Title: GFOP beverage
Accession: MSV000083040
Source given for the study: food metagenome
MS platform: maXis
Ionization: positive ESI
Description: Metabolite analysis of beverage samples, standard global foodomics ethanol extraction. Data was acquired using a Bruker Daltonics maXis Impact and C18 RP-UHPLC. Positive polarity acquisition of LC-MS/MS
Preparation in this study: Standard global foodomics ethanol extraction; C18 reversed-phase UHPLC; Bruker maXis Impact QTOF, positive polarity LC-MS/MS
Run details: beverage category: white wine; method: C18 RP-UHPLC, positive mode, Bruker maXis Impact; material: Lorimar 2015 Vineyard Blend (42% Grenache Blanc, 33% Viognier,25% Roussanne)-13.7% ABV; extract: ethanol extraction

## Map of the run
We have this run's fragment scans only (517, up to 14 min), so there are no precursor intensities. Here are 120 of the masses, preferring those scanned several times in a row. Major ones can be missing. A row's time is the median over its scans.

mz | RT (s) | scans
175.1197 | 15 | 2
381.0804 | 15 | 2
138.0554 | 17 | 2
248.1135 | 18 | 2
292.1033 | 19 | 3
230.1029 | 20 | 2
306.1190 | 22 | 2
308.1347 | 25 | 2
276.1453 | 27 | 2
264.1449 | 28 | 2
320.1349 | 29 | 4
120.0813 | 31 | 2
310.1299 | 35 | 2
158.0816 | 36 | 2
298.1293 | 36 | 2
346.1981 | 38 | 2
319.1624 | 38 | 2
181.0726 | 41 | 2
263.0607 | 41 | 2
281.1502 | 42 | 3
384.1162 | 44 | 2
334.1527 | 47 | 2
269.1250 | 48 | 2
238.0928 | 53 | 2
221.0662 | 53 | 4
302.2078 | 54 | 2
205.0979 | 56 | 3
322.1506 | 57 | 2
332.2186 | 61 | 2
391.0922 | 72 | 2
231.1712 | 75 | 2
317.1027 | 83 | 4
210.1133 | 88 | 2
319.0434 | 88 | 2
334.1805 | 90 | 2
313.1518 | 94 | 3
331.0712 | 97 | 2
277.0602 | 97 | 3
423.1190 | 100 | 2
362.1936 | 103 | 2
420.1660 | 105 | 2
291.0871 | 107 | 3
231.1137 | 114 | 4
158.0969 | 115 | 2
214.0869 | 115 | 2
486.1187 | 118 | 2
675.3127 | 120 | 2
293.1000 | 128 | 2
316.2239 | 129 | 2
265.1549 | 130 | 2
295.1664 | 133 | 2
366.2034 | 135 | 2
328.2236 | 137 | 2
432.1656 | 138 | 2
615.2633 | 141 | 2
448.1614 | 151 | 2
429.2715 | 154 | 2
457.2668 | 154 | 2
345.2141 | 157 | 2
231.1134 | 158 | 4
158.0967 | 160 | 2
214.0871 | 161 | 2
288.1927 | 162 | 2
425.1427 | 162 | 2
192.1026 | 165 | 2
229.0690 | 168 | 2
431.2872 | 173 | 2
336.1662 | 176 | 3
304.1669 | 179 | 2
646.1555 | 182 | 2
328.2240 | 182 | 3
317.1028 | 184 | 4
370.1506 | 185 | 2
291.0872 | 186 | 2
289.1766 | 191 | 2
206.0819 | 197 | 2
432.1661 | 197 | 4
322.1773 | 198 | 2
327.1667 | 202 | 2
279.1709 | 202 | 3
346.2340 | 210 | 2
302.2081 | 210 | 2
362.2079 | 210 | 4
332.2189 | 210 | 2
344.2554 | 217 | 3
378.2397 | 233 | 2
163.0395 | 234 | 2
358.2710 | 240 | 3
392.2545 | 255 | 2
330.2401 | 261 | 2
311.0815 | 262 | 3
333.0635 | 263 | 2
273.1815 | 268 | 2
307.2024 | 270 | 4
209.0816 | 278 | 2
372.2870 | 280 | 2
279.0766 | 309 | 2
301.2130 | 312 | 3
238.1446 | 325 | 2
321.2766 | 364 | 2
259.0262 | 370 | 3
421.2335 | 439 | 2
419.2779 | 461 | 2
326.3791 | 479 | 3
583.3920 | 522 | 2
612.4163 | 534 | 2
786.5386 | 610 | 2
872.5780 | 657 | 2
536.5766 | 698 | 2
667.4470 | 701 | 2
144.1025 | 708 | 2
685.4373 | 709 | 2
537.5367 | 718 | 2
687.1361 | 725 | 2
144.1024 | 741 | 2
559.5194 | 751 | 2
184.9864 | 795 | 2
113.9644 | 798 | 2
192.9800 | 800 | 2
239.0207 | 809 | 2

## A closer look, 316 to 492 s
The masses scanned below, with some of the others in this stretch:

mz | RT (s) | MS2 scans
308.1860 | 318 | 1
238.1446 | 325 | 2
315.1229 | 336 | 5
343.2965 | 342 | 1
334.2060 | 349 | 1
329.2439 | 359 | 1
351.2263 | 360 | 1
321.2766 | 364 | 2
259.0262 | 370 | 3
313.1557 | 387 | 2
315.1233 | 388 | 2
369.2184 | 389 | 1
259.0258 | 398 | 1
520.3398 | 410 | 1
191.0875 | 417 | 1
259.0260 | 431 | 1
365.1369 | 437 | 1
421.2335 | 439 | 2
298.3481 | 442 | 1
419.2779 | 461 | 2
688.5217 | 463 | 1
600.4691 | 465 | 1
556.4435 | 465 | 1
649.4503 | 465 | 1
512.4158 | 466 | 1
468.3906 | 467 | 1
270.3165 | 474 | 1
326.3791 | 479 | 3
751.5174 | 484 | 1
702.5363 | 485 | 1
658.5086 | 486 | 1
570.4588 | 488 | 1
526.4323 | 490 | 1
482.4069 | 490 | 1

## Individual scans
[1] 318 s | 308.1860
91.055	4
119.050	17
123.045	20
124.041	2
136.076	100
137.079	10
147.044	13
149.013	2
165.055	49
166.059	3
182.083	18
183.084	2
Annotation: [M+H]+ of Tyr-C8:0 (C17H25NO4); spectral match. CCCCCCCC(=O)NC(Cc1ccc(O)cc1)C(=O)O.
Fragment ions:
- m/z 91.055 C7H7+ benzyl/tropylium
- m/z 119.050 C8H7O+
- m/z 123.045 C7H7O2+
- m/z 136.076 C8H10NO+ tyrosine immonium
- m/z 165.055 C9H9O3+ (*C(Cc1ccc(O)cc1)C(=O)O)

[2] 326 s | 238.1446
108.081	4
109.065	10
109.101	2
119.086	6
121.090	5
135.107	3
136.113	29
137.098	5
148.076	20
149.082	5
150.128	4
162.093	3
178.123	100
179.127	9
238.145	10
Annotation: C13H20NO3+; most likely C13H19NO3 as [M+H]+. No structure assigned.
Fragment ions:
- m/z 108.081 C7H10N+
- m/z 109.065 C7H9O+
- m/z 119.086 C9H11+
- m/z 136.113 C9H14N+
- m/z 148.076 C9H10NO+ (loss of C4H10O2)
- m/z 150.128 C10H16N+ (loss of C3H4O3)
- m/z 178.123 C11H16NO+ (loss of C2H4O2)
- m/z 238.145 C13H20NO3+ (precursor)

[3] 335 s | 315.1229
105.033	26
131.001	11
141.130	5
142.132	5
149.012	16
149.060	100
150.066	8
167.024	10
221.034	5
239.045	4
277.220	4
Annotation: [M+H]+ of C18H18O5: Diethylene glycol dibenzoate, O=C(OCCOCCOC(=O)c1ccccc1)c1ccccc1, or an isomer much like it.
Chance of each structure for C18H18O5 [M+H]+:
- Diethylene glycol dibenzoate, O=C(OCCOCCOC(=O)c1ccccc1)c1ccccc1: 0.41
- something else: 0.59
Fragment ions:
- m/z 105.033 C7H5O+
- m/z 149.060 C9H9O2+

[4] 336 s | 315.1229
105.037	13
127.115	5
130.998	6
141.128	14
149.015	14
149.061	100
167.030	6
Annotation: [M+H]+ of C18H18O5: Diethylene glycol dibenzoate, O=C(OCCOCCOC(=O)c1ccccc1)c1ccccc1, or an isomer much like it.
Chance of each structure for C18H18O5 [M+H]+:
- Diethylene glycol dibenzoate, O=C(OCCOCCOC(=O)c1ccccc1)c1ccccc1: 0.40
- something else: 0.60
Fragment ions:
- m/z 130.998 C4H3O5+
- m/z 149.061 C9H9O2+

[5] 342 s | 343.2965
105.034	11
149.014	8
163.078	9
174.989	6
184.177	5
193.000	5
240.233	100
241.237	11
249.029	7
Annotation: Tentative formulas, best first: C19H39N2O3+ 0.34.

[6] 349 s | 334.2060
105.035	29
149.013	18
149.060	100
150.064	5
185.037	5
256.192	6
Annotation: Tentative formulas, best first: C16H32NO4S+ 0.25.

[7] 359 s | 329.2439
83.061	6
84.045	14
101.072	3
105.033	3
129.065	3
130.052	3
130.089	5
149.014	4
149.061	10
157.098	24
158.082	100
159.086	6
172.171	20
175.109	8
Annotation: Tentative composition C17H33N2O4+.
Fragment ions:
- m/z 83.061 C4H7N2+
- m/z 84.045 C4H6NO+
- m/z 157.098 C7H13N2O2+
- m/z 158.082 C7H12NO3+
- m/z 175.109 C7H15N2O3+

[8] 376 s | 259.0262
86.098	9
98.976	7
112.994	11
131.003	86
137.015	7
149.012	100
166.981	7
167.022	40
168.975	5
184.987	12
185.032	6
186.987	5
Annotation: Reads as metal adduct ion.

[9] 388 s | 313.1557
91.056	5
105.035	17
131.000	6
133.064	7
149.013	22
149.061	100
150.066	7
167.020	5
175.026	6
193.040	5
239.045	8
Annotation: C18H21N2O3+; most likely C18H20N2O3 as [M+H]+. No structure assigned. Some main peaks are unassigned, so the spectrum may be mixed.

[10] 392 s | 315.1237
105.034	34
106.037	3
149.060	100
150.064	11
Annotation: Likely Diethylene glycol dibenzoate, O=C(OCCOCCOC(=O)c1ccccc1)c1ccccc1 or a close isomer (C18H18O5, [M+H]+).
Chance of each structure for C18H18O5 [M+H]+:
- Diethylene glycol dibenzoate, O=C(OCCOCCOC(=O)c1ccccc1)c1ccccc1: 0.42
- something else: 0.58
Fragment ions:
- m/z 105.034 C7H5O+
- m/z 149.060 C9H9O2+

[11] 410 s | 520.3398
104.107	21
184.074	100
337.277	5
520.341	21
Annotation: C26H51NO7P+; most likely C26H50NO7P as [M+H]+. No structure assigned.
Fragment ions:
- m/z 104.107 C5H14NO+
- m/z 184.074 C5H15NO4P+
- m/z 520.341 C26H51NO7P+ (precursor)

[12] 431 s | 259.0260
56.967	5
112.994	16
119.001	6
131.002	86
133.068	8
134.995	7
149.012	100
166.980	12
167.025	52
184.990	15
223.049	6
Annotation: Reads as metal adduct ion.

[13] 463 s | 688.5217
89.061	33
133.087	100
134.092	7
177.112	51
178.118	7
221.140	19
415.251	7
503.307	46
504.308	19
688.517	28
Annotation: C34H74NO12+; most likely C34H70O12 as [M+NH4]+. No structure assigned.
Chance of each structure for C34H70O12 [M+NH4]+:
- CCCCCCCCCCCCOCCOCCOCCOCCOCCOCCOCCOCCOCCOCCOCCO: 0.36
- CCCCCCCCCCC(C)OCCOCCOCCOCCOCCOCCOCCOCCOCCOCCOCCO (in silico): 0.04
- something else: 0.60
Fragment ions:
- m/z 89.061 C4H9O2+
- m/z 133.087 C6H13O3+
- m/z 177.112 C8H17O4+
- m/z 221.140 C10H21O5+
- m/z 503.307 C22H47O12+
- m/z 688.517 C34H74NO12+ (precursor)

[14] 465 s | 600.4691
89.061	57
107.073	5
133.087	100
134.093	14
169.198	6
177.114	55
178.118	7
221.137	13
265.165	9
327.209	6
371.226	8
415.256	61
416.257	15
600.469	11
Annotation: Likely Polidocanol, CCCCCCCCCCCCOCCOCCOCCOCCOCCOCCOCCOCCOCCO or a close isomer (C30H62O10, [M+NH4]+).
Fragment ions:
- m/z 89.061 C4H9O2+
- m/z 133.087 C6H13O3+
- m/z 177.114 C8H17O4+
- m/z 415.256 C18H39O10+
- m/z 600.469 C30H66NO10+ (precursor)

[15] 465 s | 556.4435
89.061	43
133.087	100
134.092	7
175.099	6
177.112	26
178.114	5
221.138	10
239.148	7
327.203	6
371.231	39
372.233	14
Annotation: Tentative composition C28H62NO9+. The call may need more than this one scan.
Chance of each structure for C28H58O9 [M+NH4]+:
- Octaethylene glycol monododecyl ether, CCCCCCCCCCCCOCCOCCOCCOCCOCCOCCOCCOCCO: 0.52
- something else: 0.48
Fragment ions:
- m/z 89.061 C4H9O2+
- m/z 133.087 C6H13O3+
- m/z 177.112 C8H17O4+
- m/z 327.203 C14H31O8+

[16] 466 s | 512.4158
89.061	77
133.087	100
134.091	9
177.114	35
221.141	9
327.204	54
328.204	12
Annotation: C26H58NO8+; most likely C26H54O8 as [M+NH4]+. No structure assigned. Class: Organooxygen compounds. This scan alone may not settle the call.
Chance of each structure for C26H54O8 [M+NH4]+:
- Dodecylheptaglycol, CCCCCCCCCCCCOCCOCCOCCOCCOCCOCCOCCO: 0.23
- CCCCCCCCCCC(C)OCCOCCOCCOCCOCCOCCOCCO (in silico): 0.04
- something else: 0.73
Fragment ions:
- m/z 89.061 C4H9O2+
- m/z 133.087 C6H13O3+

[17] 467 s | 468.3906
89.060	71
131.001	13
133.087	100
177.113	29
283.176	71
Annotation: C24H54NO7+; most likely C24H50O7 as [M+NH4]+. No structure assigned. Class: Organooxygen compounds.
Chance of each structure for C24H50O7 [M+NH4]+:
- Hexaethylene glycol monododecyl ether, CCCCCCCCCCCCOCCOCCOCCOCCOCCOCCO: 0.14
- CCCCCCCCCCC(C)OCCOCCOCCOCCOCCOCCO (in silico): 0.10
- CC(C)CC(C)CC(CC(C)C)OCCOCCOCCOCCOCCOCCO: 0.05
- something else: 0.71
Fragment ions:
- m/z 283.176 C12H27O7+

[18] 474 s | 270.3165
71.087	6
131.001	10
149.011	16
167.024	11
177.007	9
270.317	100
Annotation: The ion is C18H40N+.

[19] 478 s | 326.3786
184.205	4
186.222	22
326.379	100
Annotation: [M]+ of C22H48N; a weak lead is Didecyl-dimethylammonium, CCCCCCCCCC[N+](C)(C)CCCCCCCCCC or something close to it. This scan alone may not settle the call.
Fragment ions:
- m/z 186.222 C12H28N+
- m/z 326.379 C22H48N+ (precursor)

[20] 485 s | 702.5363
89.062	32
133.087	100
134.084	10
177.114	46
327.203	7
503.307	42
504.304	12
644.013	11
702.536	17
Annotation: Tentative composition C35H76NO12+.
Chance of each structure for C35H72O12 [M+NH4]+:
- CCCCCCCCCCCCCOCCOCCOCCOCCOCCOCCOCCOCCOCCOCCOCCO: 0.26
- CCCCCCCCCCCC(C)OCCOCCOCCOCCOCCOCCOCCOCCOCCOCCOCCO (in silico): 0.04
- something else: 0.70
Fragment ions:
- m/z 133.087 C6H13O3+
- m/z 177.114 C8H17O4+
- m/z 327.203 C14H31O8+
- m/z 503.307 C22H47O12+
- m/z 504.304 C21H46NO12+
- m/z 702.536 C35H76NO12+ (precursor)

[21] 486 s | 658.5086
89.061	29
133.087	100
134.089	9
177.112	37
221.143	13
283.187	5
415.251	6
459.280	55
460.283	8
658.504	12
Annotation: C33H72NO11+; most likely C33H68O11 as [M+NH4]+. No structure assigned. Class: Organooxygen compounds.
Chance of each structure for C33H68O11 [M+NH4]+:
- CCCCCCCCCCCC(C)OCCOCCOCCOCCOCCOCCOCCOCCOCCOCCO: 0.13
- C13-Alcohol-10-ethoxylate, CCCCCCCCCCCCCOCCOCCOCCOCCOCCOCCOCCOCCOCCOCCO: 0.11
- something else: 0.76
Fragment ions:
- m/z 133.087 C6H13O3+
- m/z 177.112 C8H17O4+
- m/z 221.143 C13H19NO2+•

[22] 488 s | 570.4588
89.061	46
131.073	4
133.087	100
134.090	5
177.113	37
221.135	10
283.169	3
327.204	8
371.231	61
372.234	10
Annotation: C29H64NO9+; most likely C29H60O9 as [M+NH4]+. No structure assigned. Class: Organooxygen compounds.
Chance of each structure for C29H60O9 [M+NH4]+:
- CCCCCCCCCCCC(C)OCCOCCOCCOCCOCCOCCOCCOCCO: 0.26
- CCCCCCCCCCCCCOCCOCCOCCOCCOCCOCCOCCOCCO: 0.14
- CCCCCCCCCCC(CC)OCCOCCOCCOCCOCCOCCOCCOCCO (in silico): 0.04
- CCCCCCC(CCCCCC)OCCOCCOCCOCCOCCOCCOCCOCCO (in silico): 0.03
- something else: 0.53
Fragment ions:
- m/z 89.061 C4H9O2+
- m/z 133.087 C6H13O3+
- m/z 177.113 C8H17O4+

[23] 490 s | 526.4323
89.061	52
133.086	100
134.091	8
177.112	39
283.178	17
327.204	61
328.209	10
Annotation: C27H60NO8+; most likely C27H56O8 as [M+NH4]+. No structure assigned.
Chance of each structure for C27H56O8 [M+NH4]+:
- CCCCCCCCCCCCCOCCOCCOCCOCCOCCOCCOCCO: 0.19
- CCCCCCCCCCCC(C)OCCOCCOCCOCCOCCOCCOCCO (in silico): 0.10
- something else: 0.71

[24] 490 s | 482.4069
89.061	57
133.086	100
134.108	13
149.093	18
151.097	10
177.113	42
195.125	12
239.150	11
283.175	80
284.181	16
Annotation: C25H56NO7+; most likely C25H52O7 as [M+NH4]+. No structure assigned.
Chance of each structure for C25H52O7 [M+NH4]+:
- CCCCCCCCCCCCCOCCOCCOCCOCCOCCOCCO: 0.24
- CCCCCCCCCCCC(C)OCCOCCOCCOCCOCCOCCO (in silico): 0.08
- something else: 0.68
Fragment ions:
- m/z 151.097 C6H15O4+
- m/z 195.125 C11H17NO2+•
- m/z 239.150 C10H23O6+

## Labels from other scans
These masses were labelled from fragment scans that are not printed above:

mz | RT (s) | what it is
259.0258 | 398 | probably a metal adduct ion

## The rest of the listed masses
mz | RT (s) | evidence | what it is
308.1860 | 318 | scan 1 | putatively Tyr-C8:0, C17H25NO4 [M+H]+
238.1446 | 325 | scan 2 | probably C13H19NO3 [M+H]+
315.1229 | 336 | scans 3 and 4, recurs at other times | Diethylene glycol dibenzoate or an isomer, C18H18O5 [M+H]+, usually a lab contaminant (perhaps background, or a peak's tail)
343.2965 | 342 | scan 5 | no label
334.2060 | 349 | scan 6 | no label
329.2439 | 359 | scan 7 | tentatively C17H33N2O4+
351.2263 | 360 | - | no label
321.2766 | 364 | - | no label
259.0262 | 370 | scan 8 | probably a metal adduct ion
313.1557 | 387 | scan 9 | probably C18H20N2O3 [M+H]+ (the spectrum may be mixed)
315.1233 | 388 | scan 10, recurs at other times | likely Diethylene glycol dibenzoate or an isomer, C18H18O5 [M+H]+, usually a lab contaminant (perhaps background, or a peak's tail)
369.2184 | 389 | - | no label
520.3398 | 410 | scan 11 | probably C26H50NO7P [M+H]+
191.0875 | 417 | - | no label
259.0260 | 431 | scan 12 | probably a metal adduct ion
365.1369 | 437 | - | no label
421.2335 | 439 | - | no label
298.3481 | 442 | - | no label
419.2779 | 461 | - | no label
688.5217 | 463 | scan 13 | probably C34H70O12 [M+NH4]+
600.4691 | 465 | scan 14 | likely Polidocanol or an isomer, C30H62O10 [M+NH4]+, usually a lab contaminant
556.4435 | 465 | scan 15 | tentatively C28H62NO9+
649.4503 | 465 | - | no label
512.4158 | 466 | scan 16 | probably C26H54O8 [M+NH4]+
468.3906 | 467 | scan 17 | probably C24H50O7 [M+NH4]+
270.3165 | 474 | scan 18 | probably C18H40N+
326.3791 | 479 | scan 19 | tentatively Didecyl-dimethylammonium or an isomer, C22H48N [M]+, usually a lab contaminant
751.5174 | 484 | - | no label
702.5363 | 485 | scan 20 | tentatively C35H76NO12+
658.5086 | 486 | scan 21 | probably C33H68O11 [M+NH4]+
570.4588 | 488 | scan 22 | probably C29H60O9 [M+NH4]+
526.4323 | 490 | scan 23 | probably C27H56O8 [M+NH4]+
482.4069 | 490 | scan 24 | probably C25H52O7 [M+NH4]+